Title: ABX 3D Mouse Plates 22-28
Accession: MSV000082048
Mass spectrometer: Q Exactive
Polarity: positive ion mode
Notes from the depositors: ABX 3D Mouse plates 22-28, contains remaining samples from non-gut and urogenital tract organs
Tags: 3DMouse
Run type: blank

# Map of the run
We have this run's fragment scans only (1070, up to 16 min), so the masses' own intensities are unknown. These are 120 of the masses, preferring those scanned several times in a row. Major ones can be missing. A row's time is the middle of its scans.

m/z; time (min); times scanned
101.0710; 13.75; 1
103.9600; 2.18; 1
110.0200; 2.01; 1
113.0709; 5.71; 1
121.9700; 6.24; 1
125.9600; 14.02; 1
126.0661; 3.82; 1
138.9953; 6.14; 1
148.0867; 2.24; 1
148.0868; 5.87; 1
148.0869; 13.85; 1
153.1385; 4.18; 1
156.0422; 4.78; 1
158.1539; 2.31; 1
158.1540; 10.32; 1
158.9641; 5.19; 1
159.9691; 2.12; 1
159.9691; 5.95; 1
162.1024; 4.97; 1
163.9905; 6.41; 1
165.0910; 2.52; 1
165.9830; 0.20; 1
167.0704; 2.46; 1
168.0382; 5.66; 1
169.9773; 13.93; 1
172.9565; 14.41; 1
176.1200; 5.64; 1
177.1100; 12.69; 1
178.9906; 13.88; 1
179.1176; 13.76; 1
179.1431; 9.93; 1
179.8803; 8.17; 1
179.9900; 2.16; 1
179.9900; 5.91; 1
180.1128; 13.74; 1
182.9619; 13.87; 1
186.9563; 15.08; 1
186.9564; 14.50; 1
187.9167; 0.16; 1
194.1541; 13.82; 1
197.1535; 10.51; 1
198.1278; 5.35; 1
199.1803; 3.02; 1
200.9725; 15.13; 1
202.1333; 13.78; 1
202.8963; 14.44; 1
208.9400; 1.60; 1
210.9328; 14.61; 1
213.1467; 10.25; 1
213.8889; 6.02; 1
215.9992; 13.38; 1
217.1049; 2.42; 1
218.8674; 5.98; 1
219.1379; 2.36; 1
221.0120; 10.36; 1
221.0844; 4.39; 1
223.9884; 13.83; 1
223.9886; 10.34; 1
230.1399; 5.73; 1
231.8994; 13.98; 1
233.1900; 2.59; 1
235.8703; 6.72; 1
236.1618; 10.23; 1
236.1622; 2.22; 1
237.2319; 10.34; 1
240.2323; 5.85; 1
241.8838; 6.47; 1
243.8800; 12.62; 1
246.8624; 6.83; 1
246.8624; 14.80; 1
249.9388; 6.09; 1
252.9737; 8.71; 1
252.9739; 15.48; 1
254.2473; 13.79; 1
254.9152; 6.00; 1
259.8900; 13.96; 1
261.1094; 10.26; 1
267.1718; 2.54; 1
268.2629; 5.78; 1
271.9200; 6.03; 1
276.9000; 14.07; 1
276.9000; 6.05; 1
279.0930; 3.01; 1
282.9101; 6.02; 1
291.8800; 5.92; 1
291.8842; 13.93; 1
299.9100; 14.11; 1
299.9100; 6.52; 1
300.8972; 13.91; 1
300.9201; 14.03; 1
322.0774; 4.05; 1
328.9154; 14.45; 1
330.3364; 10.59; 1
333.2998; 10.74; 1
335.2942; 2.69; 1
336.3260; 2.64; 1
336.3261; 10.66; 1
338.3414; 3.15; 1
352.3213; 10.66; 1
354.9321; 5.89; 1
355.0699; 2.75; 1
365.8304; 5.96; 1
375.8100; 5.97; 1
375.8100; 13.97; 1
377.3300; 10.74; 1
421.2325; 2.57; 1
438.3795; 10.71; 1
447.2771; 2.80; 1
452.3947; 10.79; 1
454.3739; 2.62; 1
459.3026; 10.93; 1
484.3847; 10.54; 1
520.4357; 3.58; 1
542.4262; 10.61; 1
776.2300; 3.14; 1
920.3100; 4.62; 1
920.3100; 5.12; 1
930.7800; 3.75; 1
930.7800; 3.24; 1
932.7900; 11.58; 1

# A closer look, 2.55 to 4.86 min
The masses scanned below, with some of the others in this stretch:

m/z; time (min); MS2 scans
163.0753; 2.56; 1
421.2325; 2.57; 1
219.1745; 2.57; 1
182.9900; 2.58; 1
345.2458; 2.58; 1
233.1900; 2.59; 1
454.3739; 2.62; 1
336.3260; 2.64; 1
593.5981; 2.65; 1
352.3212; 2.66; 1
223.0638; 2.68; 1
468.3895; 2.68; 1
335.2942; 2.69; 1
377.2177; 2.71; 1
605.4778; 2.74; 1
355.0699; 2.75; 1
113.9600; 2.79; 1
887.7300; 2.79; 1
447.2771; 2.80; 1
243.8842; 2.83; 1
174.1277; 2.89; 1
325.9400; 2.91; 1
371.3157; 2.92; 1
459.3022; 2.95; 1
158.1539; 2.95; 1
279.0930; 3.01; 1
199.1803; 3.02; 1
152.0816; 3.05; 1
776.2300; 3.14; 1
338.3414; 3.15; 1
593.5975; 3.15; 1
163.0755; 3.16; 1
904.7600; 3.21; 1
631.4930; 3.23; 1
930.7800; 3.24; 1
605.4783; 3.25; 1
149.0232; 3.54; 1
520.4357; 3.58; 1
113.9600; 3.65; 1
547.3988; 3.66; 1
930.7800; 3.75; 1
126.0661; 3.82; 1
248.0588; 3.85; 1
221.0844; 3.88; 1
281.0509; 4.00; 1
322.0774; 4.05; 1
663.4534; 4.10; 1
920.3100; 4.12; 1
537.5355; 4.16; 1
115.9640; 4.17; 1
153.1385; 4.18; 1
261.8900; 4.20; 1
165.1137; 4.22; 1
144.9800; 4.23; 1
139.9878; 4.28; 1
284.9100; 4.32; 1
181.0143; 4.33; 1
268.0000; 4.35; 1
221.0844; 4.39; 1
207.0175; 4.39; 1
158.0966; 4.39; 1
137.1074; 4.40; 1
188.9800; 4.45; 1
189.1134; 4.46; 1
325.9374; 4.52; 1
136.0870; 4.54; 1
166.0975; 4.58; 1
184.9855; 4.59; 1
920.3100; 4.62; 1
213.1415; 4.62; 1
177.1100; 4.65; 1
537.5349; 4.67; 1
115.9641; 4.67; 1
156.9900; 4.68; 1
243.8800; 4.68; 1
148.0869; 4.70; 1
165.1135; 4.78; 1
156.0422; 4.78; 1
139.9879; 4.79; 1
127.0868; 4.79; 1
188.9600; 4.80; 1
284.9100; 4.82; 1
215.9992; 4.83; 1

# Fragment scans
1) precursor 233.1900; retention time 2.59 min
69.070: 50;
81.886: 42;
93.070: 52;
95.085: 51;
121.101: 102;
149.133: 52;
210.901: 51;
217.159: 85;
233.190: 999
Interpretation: Ion formula C16H25O+; adduct and structure open. Estimated probability 0.99.
Annotated peaks:
69.070 C5H9+
93.070 C7H9+
95.085 C7H11+
121.101 C9H13+
149.133 C11H17+ loss of C5H8O
217.159 C15H21O+ loss of CH4
233.190 C16H25O+ (precursor)

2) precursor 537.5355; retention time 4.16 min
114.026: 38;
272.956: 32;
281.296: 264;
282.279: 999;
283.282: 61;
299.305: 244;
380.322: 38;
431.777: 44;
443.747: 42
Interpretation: Tentatively N-[2-(hexadecanoylamino)ethyl]hexadecanamide, CCCCCCCCCCCCCCCC(=O)NCCNC(=O)CCCCCCCCCCCCCCC or a related isomer (C34H68N2O2, [M+H]+). Estimated probability 0.51. Class: Fatty Acyls.
Annotated peaks:
281.296 C18H37N2+
282.279 C18H36NO+
299.305 C18H39N2O+
Chance of each structure for C34H68N2O2 [M+H]+:
39% N-[2-(hexadecanoylamino)ethyl]hexadecanamide, CCCCCCCCCCCCCCCC(=O)NCCNC(=O)CCCCCCCCCCCCCCC
61% other

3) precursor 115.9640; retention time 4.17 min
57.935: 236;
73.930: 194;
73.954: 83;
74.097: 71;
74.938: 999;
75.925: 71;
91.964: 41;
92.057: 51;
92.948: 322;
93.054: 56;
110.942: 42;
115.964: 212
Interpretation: Likely inorganic or metal-containing ion. Estimated probability 0.80.

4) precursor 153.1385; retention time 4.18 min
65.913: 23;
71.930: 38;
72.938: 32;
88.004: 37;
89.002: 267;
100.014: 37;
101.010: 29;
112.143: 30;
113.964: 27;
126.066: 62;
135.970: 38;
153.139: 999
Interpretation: Tentative composition C9H17N2+. A better scan would help confirm this.

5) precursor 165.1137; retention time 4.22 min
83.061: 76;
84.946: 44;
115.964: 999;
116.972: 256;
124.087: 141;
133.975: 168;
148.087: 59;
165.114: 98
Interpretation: Tentative composition C8H13N4+. A better scan would help confirm this. Much of the strong signal is not assigned to this ion.

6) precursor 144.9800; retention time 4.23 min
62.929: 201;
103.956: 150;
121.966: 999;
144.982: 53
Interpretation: Likely inorganic or metal-containing ion. A better scan would help confirm this. Estimated probability 0.78.

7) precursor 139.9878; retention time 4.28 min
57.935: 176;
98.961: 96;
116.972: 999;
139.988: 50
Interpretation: Likely inorganic or metal-containing ion. Estimated probability 0.80.

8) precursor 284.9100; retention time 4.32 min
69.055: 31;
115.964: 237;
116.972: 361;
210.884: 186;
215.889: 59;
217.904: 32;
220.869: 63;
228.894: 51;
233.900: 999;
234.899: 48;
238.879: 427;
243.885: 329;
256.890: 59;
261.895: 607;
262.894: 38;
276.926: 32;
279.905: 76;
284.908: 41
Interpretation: Likely inorganic or metal-containing ion. Estimated probability 0.80.

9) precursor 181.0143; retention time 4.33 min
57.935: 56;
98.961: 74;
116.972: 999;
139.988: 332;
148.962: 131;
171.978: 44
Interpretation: Likely inorganic or metal-containing ion. Estimated probability 0.80.

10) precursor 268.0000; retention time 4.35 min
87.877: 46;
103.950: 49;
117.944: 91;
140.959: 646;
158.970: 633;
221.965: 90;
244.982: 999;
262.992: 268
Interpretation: Likely inorganic or metal-containing ion. Estimated probability 0.80.

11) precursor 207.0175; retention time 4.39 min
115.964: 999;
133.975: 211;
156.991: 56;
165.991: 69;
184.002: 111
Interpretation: Likely inorganic or metal-containing ion. A better scan would help confirm this. Estimated probability 0.78.

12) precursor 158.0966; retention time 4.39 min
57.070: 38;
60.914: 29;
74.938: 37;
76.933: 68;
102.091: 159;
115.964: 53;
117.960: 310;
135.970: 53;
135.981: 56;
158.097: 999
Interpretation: Likely inorganic or metal-containing ion. Estimated probability 0.80.

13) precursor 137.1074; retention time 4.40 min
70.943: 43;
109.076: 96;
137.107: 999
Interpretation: Ion formula C8H13N2+; adduct and structure open. A better scan would help confirm this. Estimated probability 0.92.
Annotated peaks:
109.076 C6H9N2+ loss of C2H4
137.107 C8H13N2+ (precursor)

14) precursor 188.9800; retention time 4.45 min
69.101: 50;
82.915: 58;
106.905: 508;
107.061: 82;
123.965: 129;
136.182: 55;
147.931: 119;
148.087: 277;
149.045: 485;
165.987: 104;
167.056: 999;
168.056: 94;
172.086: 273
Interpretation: Likely siloxane background ion. Estimated probability 0.95.

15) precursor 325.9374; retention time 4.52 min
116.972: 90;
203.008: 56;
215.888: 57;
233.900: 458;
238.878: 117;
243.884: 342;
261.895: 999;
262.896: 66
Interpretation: Likely inorganic or metal-containing ion. Estimated probability 0.80.

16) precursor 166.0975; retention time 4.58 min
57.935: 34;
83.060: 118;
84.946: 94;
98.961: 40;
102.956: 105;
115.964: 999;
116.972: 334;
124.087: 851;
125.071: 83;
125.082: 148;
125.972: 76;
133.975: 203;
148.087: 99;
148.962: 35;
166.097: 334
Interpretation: Ion formula C8H12N3O+; adduct and structure open. A better scan would help confirm this. Much of the strong signal is not assigned to this ion.

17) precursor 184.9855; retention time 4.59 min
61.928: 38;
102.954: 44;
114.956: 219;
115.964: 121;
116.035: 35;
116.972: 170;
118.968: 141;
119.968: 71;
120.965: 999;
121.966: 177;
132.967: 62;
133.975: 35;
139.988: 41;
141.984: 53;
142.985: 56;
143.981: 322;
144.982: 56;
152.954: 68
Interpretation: Likely inorganic or metal-containing ion. Estimated probability 0.80.

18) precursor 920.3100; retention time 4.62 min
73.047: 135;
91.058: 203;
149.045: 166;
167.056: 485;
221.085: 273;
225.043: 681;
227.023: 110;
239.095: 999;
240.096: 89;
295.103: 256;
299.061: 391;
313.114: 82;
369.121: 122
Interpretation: Likely siloxane background ion. Estimated probability 0.95.

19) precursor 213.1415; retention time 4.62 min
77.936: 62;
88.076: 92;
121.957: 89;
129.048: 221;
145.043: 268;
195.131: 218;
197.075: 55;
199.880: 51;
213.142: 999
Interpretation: Losses from the precursor: H2O to 195.131.

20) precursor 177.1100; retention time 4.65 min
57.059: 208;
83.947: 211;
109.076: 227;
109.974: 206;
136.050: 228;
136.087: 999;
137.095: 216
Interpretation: No annotation.

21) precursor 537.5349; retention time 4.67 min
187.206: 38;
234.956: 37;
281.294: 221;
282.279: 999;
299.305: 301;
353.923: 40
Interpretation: Tentatively N-[2-(hexadecanoylamino)ethyl]hexadecanamide, CCCCCCCCCCCCCCCC(=O)NCCNC(=O)CCCCCCCCCCCCCCC or a related isomer (C34H68N2O2, [M+H]+). Estimated probability 0.51.
Annotated peaks:
281.294 C18H37N2+
282.279 C18H36NO+
299.305 C18H39N2O+
Chance of each structure for C34H68N2O2 [M+H]+:
42% N-[2-(hexadecanoylamino)ethyl]hexadecanamide, CCCCCCCCCCCCCCCC(=O)NCCNC(=O)CCCCCCCCCCCCCCC
4% 2-hexyl-N-[2-(2-hexyldecanoylamino)ethyl]decanamide, CCCCCCCCC(CCCCCC)C(=O)NCCNC(=O)C(CCCCCC)CCCCCCCC
54% other

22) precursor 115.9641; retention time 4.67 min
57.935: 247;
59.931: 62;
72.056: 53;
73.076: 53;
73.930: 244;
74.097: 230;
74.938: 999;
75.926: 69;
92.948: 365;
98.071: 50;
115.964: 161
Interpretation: Likely inorganic or metal-containing ion. Estimated probability 0.80.

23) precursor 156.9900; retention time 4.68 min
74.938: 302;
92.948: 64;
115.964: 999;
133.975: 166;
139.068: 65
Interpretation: Likely inorganic or metal-containing ion. Estimated probability 0.80.

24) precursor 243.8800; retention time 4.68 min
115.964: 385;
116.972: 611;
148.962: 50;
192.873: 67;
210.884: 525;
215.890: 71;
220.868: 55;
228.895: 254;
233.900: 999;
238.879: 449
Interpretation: Likely inorganic or metal-containing ion. Estimated probability 0.80.

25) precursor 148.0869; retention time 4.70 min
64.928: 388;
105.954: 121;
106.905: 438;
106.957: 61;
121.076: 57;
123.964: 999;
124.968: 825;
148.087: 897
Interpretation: Likely inorganic or metal-containing ion. Estimated probability 0.80.

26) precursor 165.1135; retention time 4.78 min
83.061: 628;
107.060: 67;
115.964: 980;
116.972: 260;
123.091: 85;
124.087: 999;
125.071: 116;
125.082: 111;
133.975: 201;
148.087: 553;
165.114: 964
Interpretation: Tentative composition C8H13N4+. Estimated probability 0.88.
Annotated peaks:
83.061 C4H7N2+ loss of C4H6N2
107.060 C6H7N2+ loss of C2H6N2
123.091 C7H11N2+ loss of CH2N2
124.087 C6H10N3+ loss of C2H3N
125.082 C5H9N4+ loss of C3H4
148.087 C8H10N3+ loss of NH3
165.114 C8H13N4+ (precursor)

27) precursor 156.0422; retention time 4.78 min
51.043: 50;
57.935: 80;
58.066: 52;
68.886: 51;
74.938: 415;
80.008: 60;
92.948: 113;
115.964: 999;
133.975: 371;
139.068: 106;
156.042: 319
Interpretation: Likely inorganic or metal-containing ion. Estimated probability 0.80.

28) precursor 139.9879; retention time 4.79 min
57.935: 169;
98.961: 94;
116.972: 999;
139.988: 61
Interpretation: Likely inorganic or metal-containing ion. Estimated probability 0.80.

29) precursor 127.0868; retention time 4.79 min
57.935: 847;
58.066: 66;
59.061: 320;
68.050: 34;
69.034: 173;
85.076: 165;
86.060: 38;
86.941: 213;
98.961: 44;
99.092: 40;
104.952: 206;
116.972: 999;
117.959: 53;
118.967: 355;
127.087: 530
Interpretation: Ion C6H11N2O+, likely [M+H]+ of C6H10N2O; structure open. Much of the strong signal is not assigned to this ion.

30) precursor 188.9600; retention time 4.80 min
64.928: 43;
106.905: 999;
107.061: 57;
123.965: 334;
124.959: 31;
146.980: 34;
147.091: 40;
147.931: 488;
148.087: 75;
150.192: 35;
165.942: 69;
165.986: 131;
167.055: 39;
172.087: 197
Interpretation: Likely inorganic or metal-containing ion. Estimated probability 0.80.

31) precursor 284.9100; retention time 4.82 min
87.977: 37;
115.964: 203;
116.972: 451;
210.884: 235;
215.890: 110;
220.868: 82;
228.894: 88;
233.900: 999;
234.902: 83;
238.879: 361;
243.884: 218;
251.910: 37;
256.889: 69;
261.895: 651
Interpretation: Likely inorganic or metal-containing ion. Estimated probability 0.80.

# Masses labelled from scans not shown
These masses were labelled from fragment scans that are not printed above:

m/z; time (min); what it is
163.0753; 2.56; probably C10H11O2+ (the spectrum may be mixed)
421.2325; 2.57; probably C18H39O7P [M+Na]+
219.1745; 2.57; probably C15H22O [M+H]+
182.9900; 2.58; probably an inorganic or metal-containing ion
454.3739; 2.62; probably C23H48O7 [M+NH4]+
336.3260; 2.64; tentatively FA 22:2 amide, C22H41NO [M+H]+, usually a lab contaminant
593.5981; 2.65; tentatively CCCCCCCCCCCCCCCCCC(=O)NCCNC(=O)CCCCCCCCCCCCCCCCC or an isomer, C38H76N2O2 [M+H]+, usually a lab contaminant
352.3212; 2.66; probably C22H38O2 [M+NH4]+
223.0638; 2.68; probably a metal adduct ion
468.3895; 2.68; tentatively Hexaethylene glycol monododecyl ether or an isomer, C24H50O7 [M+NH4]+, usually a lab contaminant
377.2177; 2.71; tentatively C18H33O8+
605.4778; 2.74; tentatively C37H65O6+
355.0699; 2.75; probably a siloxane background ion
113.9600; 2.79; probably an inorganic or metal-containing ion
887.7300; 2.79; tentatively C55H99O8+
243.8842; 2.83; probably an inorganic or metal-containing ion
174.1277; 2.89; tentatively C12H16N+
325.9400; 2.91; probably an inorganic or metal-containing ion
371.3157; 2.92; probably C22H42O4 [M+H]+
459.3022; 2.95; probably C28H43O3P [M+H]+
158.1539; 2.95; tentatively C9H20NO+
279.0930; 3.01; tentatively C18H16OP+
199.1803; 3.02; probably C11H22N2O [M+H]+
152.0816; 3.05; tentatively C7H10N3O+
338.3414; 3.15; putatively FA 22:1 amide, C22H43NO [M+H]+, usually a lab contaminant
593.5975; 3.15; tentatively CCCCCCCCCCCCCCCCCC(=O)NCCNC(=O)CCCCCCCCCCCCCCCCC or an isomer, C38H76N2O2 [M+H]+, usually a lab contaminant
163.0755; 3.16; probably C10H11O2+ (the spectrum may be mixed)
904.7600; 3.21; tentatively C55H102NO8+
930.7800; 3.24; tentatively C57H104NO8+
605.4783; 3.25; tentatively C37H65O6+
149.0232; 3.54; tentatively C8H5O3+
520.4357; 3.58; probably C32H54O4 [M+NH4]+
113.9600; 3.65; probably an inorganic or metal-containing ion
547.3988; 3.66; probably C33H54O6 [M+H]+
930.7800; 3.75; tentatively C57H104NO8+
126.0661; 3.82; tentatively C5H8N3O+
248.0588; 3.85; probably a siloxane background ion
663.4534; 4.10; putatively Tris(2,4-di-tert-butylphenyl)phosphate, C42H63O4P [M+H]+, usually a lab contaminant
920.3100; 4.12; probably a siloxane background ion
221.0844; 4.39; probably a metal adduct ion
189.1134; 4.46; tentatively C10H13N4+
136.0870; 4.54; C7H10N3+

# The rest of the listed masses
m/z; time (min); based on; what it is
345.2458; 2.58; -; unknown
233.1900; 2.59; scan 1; C16H25O+
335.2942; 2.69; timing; probably [M+H]+ of the molecule that gives 352.3212 (C22H38O2)
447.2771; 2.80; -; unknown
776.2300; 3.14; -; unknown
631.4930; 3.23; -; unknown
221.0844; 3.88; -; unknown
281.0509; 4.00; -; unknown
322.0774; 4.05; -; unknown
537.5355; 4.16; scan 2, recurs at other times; tentatively N-[2-(hexadecanoylamino)ethyl]hexadecanamide or an isomer, C34H68N2O2 [M+H]+, usually a lab contaminant (perhaps background, or a peak's tail)
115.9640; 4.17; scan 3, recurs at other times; probably an inorganic or metal-containing ion (perhaps background, or a peak's tail)
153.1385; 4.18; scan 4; tentatively C9H17N2+
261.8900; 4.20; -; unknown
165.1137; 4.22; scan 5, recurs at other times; tentatively C8H13N4+ (the spectrum may be mixed) (perhaps background, or a peak's tail)
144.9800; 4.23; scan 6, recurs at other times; probably an inorganic or metal-containing ion (perhaps background, or a peak's tail)
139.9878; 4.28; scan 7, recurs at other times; probably an inorganic or metal-containing ion (perhaps background, or a peak's tail)
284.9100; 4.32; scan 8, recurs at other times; probably an inorganic or metal-containing ion (perhaps background, or a peak's tail)
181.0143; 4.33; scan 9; probably an inorganic or metal-containing ion
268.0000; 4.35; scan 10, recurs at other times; probably an inorganic or metal-containing ion (perhaps background, or a peak's tail)
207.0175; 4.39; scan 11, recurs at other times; probably an inorganic or metal-containing ion (perhaps background, or a peak's tail)
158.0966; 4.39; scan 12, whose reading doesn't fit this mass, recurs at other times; unknown (perhaps background, or a peak's tail)
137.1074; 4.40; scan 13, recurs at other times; probably C8H13N2+ (perhaps background, or a peak's tail)
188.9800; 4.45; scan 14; probably a siloxane background ion
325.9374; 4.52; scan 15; probably an inorganic or metal-containing ion
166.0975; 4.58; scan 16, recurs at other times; probably C8H12N3O+ (the spectrum may be mixed) (perhaps background, or a peak's tail)
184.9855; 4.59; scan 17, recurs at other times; probably an inorganic or metal-containing ion (perhaps background, or a peak's tail)
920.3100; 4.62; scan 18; probably a siloxane background ion
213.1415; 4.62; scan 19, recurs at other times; unknown (perhaps background, or a peak's tail)
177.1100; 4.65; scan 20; unknown
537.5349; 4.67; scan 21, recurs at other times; tentatively N-[2-(hexadecanoylamino)ethyl]hexadecanamide or an isomer, C34H68N2O2 [M+H]+, usually a lab contaminant (perhaps background, or a peak's tail)
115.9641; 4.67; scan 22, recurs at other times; probably an inorganic or metal-containing ion (perhaps background, or a peak's tail)
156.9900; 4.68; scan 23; probably an inorganic or metal-containing ion
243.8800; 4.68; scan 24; probably an inorganic or metal-containing ion
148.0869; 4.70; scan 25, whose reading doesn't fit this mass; unknown
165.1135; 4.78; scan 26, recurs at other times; tentatively C8H13N4+ (perhaps background, or a peak's tail)
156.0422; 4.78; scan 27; probably an inorganic or metal-containing ion
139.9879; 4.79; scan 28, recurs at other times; probably an inorganic or metal-containing ion (perhaps background, or a peak's tail)
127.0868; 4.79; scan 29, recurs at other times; probably C6H10N2O [M+H]+ (the spectrum may be mixed) (perhaps background, or a peak's tail)
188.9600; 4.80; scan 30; probably an inorganic or metal-containing ion
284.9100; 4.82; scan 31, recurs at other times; probably an inorganic or metal-containing ion (perhaps background, or a peak's tail)
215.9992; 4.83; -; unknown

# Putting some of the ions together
- At 2.66 min, 2 masses probably come from one molecule, C22H38O2: 352.3212 [M+NH4]+ and 335.2942 [M+H]+.